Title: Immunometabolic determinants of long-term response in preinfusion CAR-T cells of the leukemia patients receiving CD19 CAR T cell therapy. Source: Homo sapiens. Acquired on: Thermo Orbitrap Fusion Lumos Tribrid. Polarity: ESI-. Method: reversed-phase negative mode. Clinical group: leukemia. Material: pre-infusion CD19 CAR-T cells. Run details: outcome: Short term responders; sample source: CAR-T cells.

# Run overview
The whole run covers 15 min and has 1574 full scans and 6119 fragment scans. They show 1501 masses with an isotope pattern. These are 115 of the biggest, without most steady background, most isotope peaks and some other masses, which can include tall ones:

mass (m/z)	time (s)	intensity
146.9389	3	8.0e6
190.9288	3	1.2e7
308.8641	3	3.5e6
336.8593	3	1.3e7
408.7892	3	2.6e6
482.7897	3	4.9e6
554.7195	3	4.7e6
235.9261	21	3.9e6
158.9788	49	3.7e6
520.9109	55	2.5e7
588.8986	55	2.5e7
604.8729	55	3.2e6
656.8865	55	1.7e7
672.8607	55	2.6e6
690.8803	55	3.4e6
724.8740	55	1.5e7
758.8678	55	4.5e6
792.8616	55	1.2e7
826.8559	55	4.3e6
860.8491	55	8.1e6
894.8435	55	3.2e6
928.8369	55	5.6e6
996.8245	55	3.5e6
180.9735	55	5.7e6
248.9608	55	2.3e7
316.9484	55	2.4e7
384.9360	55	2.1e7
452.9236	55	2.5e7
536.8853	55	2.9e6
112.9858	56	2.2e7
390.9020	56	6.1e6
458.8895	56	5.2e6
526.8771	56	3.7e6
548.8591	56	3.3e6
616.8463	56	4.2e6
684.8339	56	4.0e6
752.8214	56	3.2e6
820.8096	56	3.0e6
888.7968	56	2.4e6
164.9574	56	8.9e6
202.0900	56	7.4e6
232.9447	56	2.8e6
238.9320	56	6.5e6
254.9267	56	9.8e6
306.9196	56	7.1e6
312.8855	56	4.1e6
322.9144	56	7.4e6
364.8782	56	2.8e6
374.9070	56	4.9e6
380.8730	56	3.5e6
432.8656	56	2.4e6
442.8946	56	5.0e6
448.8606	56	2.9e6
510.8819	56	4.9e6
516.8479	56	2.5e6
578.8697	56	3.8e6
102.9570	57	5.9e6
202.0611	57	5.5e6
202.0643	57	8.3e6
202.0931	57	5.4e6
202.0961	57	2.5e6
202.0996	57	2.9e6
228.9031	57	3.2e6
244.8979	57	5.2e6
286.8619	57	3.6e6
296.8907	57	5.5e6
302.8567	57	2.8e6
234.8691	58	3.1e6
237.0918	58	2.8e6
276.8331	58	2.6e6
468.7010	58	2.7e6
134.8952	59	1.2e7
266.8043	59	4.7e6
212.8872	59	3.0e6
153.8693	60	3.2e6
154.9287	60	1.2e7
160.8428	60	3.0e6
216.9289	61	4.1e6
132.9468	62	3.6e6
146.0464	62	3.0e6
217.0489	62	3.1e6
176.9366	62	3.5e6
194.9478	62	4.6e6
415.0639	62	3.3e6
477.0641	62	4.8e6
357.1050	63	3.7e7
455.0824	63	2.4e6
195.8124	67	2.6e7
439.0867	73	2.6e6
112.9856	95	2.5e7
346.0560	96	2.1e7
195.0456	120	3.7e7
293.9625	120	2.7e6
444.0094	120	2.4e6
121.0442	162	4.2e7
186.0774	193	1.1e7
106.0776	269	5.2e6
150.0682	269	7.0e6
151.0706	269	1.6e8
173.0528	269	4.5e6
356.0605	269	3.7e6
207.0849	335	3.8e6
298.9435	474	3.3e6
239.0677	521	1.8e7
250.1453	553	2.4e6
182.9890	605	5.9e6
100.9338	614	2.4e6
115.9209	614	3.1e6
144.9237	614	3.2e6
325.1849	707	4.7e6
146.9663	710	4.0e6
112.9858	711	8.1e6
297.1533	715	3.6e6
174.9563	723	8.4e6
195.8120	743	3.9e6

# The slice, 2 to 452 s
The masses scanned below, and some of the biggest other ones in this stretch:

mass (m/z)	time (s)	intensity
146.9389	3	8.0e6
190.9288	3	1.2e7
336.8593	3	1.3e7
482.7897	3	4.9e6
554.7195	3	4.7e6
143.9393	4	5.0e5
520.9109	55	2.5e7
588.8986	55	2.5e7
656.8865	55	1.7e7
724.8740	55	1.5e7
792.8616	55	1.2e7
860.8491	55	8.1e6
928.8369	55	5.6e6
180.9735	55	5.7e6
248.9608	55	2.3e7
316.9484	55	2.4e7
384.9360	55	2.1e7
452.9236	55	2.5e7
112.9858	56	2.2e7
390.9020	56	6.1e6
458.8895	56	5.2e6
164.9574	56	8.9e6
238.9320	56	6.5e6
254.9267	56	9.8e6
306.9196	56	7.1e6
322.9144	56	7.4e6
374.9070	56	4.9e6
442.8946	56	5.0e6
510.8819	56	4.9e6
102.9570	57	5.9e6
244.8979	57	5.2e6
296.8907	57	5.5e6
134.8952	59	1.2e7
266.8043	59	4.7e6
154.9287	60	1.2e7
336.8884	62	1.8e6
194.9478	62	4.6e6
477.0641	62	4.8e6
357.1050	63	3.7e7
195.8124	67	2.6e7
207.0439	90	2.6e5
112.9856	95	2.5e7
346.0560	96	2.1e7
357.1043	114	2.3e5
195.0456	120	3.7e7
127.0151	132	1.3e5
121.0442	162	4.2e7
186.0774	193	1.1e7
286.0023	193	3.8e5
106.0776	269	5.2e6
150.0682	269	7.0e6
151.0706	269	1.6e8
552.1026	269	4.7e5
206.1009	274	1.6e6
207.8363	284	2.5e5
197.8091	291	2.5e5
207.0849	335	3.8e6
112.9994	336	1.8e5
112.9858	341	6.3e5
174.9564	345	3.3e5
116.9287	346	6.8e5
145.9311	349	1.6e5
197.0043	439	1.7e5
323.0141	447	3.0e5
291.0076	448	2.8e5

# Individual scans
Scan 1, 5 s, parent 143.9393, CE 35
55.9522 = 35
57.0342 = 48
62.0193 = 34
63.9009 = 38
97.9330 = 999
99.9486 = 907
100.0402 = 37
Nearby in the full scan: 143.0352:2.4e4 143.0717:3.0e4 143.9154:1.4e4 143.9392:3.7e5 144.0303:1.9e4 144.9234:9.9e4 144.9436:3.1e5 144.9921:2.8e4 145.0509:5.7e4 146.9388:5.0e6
Reads as inorganic or metal-containing ion. Estimated probability 0.80.

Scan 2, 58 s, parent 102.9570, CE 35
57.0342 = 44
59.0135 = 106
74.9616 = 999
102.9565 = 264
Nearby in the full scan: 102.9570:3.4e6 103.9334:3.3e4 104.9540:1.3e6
Losses from the precursor: CO to 74.9616. Formula: undetermined. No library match.

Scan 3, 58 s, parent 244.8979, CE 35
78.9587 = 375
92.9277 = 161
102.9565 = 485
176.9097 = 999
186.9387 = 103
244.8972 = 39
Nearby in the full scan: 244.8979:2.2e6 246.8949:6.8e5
Reads as inorganic or metal-containing ion. Estimated probability 0.80.

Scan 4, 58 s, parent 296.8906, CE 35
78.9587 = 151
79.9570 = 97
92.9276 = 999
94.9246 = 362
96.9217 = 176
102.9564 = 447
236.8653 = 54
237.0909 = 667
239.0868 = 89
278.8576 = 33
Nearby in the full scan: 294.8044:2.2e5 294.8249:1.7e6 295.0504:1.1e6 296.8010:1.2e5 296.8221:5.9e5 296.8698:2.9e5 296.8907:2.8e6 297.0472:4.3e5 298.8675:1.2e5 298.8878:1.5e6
Reads as inorganic or metal-containing ion. Estimated probability 0.80.

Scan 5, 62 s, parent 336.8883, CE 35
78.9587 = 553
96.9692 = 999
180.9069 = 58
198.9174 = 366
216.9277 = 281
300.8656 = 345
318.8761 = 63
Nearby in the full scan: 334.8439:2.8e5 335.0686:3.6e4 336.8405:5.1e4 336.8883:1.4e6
Reads as inorganic or metal-containing ion. Estimated probability 0.80.

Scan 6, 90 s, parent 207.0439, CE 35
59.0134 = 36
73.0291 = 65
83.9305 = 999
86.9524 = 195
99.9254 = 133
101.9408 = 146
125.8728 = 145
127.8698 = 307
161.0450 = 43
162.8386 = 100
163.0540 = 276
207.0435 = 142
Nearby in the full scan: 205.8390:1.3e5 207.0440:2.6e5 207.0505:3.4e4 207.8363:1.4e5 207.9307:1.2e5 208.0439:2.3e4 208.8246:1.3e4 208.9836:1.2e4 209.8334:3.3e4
Reads as inorganic or metal-containing ion. Estimated probability 0.80.

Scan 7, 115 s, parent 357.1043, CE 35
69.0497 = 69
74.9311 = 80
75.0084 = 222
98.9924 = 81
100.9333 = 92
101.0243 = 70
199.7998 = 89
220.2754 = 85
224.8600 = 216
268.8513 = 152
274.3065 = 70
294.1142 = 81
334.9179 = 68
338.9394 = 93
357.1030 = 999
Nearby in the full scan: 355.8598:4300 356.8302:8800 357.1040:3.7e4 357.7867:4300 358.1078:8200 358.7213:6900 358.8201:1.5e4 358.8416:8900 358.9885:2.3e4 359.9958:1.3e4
Ion C12H21O12-, likely [M-H]- of C12H22O12; structure open.

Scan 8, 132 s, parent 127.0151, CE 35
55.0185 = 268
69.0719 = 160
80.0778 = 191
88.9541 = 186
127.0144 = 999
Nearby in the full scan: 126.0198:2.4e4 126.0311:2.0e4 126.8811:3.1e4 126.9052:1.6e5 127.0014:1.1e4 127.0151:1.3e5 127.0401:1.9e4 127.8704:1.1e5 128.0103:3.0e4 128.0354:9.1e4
Ion C4H3N2O3-, likely [M-H]- of C4H4N2O3; structure open. The spectrum may be mixed.

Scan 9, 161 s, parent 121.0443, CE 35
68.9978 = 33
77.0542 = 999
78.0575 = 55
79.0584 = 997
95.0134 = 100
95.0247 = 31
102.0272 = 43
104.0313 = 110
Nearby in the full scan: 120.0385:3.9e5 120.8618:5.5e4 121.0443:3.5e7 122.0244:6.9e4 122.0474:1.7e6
Losses from the precursor: CO2 to 77.0542. Formula: undetermined. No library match.

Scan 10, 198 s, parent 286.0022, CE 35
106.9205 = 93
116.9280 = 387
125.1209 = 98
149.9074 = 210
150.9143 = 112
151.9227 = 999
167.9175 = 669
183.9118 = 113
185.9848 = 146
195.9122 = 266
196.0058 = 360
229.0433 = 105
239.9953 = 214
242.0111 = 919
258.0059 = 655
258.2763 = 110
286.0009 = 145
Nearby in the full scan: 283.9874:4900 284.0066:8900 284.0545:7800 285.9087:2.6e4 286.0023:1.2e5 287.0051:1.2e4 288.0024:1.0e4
Probably not a sample metabolite as such: iron adduct ion, FeC6H15N2O5Cl-. Estimated probability 0.54.

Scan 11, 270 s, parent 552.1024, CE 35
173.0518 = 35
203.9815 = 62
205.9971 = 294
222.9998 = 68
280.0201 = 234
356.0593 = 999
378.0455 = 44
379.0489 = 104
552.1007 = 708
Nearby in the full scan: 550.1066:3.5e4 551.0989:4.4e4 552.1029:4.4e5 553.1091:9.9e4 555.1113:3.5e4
Tentative formulas, best first: C15H28N3O15P2-, score 0.29. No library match.

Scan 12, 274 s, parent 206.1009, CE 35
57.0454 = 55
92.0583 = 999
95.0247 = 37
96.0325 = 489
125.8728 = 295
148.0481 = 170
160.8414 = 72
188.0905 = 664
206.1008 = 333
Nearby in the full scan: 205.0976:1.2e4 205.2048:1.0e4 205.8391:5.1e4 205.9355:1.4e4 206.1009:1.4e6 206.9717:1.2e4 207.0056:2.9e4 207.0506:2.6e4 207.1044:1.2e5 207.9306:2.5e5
Losses from the precursor: H2O to 188.0905. Formula: undetermined. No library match.

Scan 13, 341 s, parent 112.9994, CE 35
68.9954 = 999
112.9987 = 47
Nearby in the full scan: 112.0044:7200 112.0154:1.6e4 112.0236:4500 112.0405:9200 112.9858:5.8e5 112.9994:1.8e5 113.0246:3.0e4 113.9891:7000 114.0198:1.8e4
The ion is C3HN2O3-. Some main peaks are unassigned, so the spectrum may be mixed. The spectrum may be mixed.

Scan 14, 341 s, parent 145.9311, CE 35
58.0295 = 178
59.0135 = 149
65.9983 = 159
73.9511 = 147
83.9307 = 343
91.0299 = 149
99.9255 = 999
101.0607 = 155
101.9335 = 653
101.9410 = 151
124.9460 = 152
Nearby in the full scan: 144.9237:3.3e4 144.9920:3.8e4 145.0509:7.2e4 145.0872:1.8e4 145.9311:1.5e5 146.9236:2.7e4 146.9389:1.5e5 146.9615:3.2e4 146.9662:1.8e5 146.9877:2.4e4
Reads as inorganic or metal-containing ion. Estimated probability 0.80.

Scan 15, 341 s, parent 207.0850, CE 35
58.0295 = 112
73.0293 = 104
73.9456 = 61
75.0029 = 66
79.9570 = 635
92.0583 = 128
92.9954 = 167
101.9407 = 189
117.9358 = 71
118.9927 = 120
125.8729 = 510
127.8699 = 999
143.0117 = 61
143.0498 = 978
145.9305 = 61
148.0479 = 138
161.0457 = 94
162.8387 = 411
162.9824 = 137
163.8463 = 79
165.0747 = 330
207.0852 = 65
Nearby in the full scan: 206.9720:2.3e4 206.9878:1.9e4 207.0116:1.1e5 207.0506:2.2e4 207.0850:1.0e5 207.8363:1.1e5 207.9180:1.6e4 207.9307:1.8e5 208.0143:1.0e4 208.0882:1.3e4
Losses from the precursor: C2H2O to 165.0747. Formula: undetermined. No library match. The spectrum may be mixed.

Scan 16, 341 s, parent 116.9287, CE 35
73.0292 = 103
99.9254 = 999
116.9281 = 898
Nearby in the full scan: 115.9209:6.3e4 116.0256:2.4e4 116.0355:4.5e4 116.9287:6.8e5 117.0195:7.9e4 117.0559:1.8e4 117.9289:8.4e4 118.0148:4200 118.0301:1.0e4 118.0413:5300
Reads as inorganic or metal-containing ion. This scan alone may not settle the call. Estimated probability 0.78.

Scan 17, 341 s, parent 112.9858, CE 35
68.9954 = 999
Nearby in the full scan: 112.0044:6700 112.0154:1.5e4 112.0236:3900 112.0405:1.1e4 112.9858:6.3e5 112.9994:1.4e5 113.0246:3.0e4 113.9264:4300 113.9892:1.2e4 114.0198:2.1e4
[M-H]- of C2HF3O2, probably Trifluoroacetic acid, O=C(O)C(F)(F)F. Estimated probability 0.77. Likely class: Carboxylic acids and derivatives. This scan alone may not settle the call.
Peak assignments:
  68.9954 CF3- loss of CO2
Ranked candidates for C2HF3O2 [M-H]-:
  Trifluoroacetic acid, O=C(O)C(F)(F)F 0.77
  other 0.23

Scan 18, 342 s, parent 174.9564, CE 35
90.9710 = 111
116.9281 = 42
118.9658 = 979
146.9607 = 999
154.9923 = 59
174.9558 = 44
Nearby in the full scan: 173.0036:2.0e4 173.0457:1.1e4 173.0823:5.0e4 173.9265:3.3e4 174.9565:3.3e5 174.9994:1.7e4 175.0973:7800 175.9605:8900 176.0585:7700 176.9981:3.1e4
Probably not a sample metabolite as such: calcium adduct ion, CaC3H3O6-. Estimated probability 0.89.

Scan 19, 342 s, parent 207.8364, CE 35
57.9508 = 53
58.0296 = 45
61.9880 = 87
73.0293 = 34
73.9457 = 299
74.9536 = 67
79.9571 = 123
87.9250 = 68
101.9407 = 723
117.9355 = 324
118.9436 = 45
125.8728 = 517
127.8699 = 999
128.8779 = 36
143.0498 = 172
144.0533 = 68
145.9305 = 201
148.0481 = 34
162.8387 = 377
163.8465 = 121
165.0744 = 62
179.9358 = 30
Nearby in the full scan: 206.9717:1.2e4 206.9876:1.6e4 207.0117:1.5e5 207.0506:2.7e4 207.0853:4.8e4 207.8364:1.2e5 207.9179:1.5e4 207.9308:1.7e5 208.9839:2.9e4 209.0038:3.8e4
Reads as inorganic or metal-containing ion. Estimated probability 0.80. The spectrum may be mixed.

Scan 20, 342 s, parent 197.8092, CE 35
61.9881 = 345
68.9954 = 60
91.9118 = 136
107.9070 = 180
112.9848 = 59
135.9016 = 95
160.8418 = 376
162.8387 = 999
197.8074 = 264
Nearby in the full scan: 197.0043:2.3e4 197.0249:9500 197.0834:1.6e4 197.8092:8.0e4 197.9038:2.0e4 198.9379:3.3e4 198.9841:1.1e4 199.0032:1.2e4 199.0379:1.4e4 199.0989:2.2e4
Reads as inorganic or metal-containing ion. This scan alone may not settle the call. Estimated probability 0.77.

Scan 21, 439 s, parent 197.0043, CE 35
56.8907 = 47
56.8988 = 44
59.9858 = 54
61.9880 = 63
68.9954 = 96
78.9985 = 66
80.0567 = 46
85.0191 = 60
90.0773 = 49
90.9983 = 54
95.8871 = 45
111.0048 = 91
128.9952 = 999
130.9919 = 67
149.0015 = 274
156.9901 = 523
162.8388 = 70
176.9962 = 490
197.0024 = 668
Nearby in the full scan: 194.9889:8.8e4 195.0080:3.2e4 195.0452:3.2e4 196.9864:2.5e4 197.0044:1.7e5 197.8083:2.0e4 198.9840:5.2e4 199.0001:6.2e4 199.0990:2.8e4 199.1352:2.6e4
Ion C7H2F5O-, likely [M-H]- of C7H3F5O; structure open. Estimated probability 0.89. Likely class: Benzene and substituted derivatives.
Peak assignments:
  68.9954 CF3-
  130.9919 C3F5- loss of C4H2O
  149.0015 C6HF4- loss of CHFO
  176.9962 C7HF4O- loss of HF
  197.0024 precursor
Ranked candidates for C7H3F5O [M-H]-:
  2,3,4,5,6-pentafluorobenzyl alcohol, OCc1c(F)c(F)c(F)c(F)c1F 0.27
  2,3-difluoro-6-(trifluoromethyl)phenol, Oc1c(C(F)(F)F)ccc(F)c1F 0.05
  2,6-difluoro-3-(trifluoromethyl)phenol, Oc1c(F)ccc(C(F)(F)F)c1F 0.03
  other 0.65

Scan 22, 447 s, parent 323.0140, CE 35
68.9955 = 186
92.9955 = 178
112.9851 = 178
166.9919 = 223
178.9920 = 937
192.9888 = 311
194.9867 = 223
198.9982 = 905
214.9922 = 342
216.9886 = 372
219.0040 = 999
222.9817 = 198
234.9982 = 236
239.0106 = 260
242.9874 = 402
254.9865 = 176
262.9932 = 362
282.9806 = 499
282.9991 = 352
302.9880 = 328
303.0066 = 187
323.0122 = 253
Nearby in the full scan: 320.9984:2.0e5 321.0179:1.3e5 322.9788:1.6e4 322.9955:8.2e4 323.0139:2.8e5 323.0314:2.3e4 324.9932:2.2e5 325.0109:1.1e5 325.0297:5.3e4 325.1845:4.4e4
Losses from the precursor: HF to 303.0066. Formula: undetermined. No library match.

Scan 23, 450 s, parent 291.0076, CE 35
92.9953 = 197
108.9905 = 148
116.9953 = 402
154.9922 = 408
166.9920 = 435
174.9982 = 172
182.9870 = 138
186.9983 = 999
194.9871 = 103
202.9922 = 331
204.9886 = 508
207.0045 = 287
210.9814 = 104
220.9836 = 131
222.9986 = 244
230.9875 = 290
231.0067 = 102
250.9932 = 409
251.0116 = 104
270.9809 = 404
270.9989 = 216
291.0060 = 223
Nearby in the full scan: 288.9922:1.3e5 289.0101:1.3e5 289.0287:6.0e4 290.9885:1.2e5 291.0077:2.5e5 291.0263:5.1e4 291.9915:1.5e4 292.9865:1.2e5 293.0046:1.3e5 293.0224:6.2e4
Losses from the precursor: HF to 270.9989. Formula: undetermined. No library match.

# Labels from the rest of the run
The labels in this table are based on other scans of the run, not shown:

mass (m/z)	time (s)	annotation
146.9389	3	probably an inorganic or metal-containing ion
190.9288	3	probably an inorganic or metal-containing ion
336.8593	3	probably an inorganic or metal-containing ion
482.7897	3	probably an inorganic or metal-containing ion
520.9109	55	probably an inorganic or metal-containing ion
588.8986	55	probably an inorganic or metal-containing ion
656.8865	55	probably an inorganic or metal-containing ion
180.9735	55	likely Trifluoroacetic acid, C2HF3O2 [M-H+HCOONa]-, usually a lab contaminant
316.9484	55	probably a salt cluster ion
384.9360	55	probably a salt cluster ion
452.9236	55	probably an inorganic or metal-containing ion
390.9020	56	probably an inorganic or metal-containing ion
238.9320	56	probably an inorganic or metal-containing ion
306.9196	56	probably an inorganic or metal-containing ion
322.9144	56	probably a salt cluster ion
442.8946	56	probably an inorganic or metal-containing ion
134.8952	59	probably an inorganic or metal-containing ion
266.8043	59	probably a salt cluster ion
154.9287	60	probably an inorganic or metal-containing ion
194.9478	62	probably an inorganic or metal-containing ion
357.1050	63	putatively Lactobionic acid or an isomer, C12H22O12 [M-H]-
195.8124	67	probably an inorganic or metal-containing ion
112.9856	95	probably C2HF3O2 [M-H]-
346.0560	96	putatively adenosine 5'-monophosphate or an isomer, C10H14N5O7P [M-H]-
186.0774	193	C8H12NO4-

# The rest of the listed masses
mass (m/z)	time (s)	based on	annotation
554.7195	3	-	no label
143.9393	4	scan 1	probably an inorganic or metal-containing ion
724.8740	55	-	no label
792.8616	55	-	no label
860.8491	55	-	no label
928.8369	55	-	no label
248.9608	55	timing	probably [2M+Na-2H]- of the molecule that gives 180.9735 (likely Trifluoroacetic acid), usually a lab contaminant
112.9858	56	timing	probably [M-H]- of the molecule that gives 180.9735 (likely Trifluoroacetic acid), usually a lab contaminant
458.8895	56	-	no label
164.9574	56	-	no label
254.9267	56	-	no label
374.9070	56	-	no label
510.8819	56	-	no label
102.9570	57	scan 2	no label
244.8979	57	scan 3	probably an inorganic or metal-containing ion
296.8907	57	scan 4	probably an inorganic or metal-containing ion
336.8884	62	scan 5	probably an inorganic or metal-containing ion
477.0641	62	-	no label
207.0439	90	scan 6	probably an inorganic or metal-containing ion
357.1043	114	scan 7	probably C12H22O12 [M-H]-
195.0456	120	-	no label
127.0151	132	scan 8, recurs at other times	probably C4H4N2O3 [M-H]- (the spectrum may be mixed) (perhaps background, or a peak's tail)
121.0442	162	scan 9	no label
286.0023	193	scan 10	probably an iron adduct ion
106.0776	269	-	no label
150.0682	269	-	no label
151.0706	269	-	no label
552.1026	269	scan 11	no label
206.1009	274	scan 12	no label
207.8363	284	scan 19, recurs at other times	probably an inorganic or metal-containing ion (perhaps background, or a peak's tail)
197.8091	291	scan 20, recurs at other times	probably an inorganic or metal-containing ion (perhaps background, or a peak's tail)
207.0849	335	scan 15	no label
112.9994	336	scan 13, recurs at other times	probably C3HN2O3- (the spectrum may be mixed) (perhaps background, or a peak's tail)
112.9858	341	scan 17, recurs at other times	likely Trifluoroacetic acid, C2HF3O2 [M-H]-, usually a lab contaminant (perhaps background, or a peak's tail)
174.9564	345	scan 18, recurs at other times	probably a calcium adduct ion (perhaps background, or a peak's tail)
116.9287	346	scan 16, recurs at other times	probably an inorganic or metal-containing ion (perhaps background, or a peak's tail)
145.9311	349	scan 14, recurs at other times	probably an inorganic or metal-containing ion (perhaps background, or a peak's tail)
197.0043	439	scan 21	probably C7H3F5O [M-H]-
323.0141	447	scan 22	no label
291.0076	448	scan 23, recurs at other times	no label (perhaps background, or a peak's tail)

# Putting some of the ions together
- At 55 s, 3 masses probably come from one molecule, likely Trifluoroacetic acid (C2HF3O2), usually a lab contaminant: 180.9735 [M-H+HCOONa]-, 112.9858 [M-H]- and 248.9608 [2M+Na-2H]-.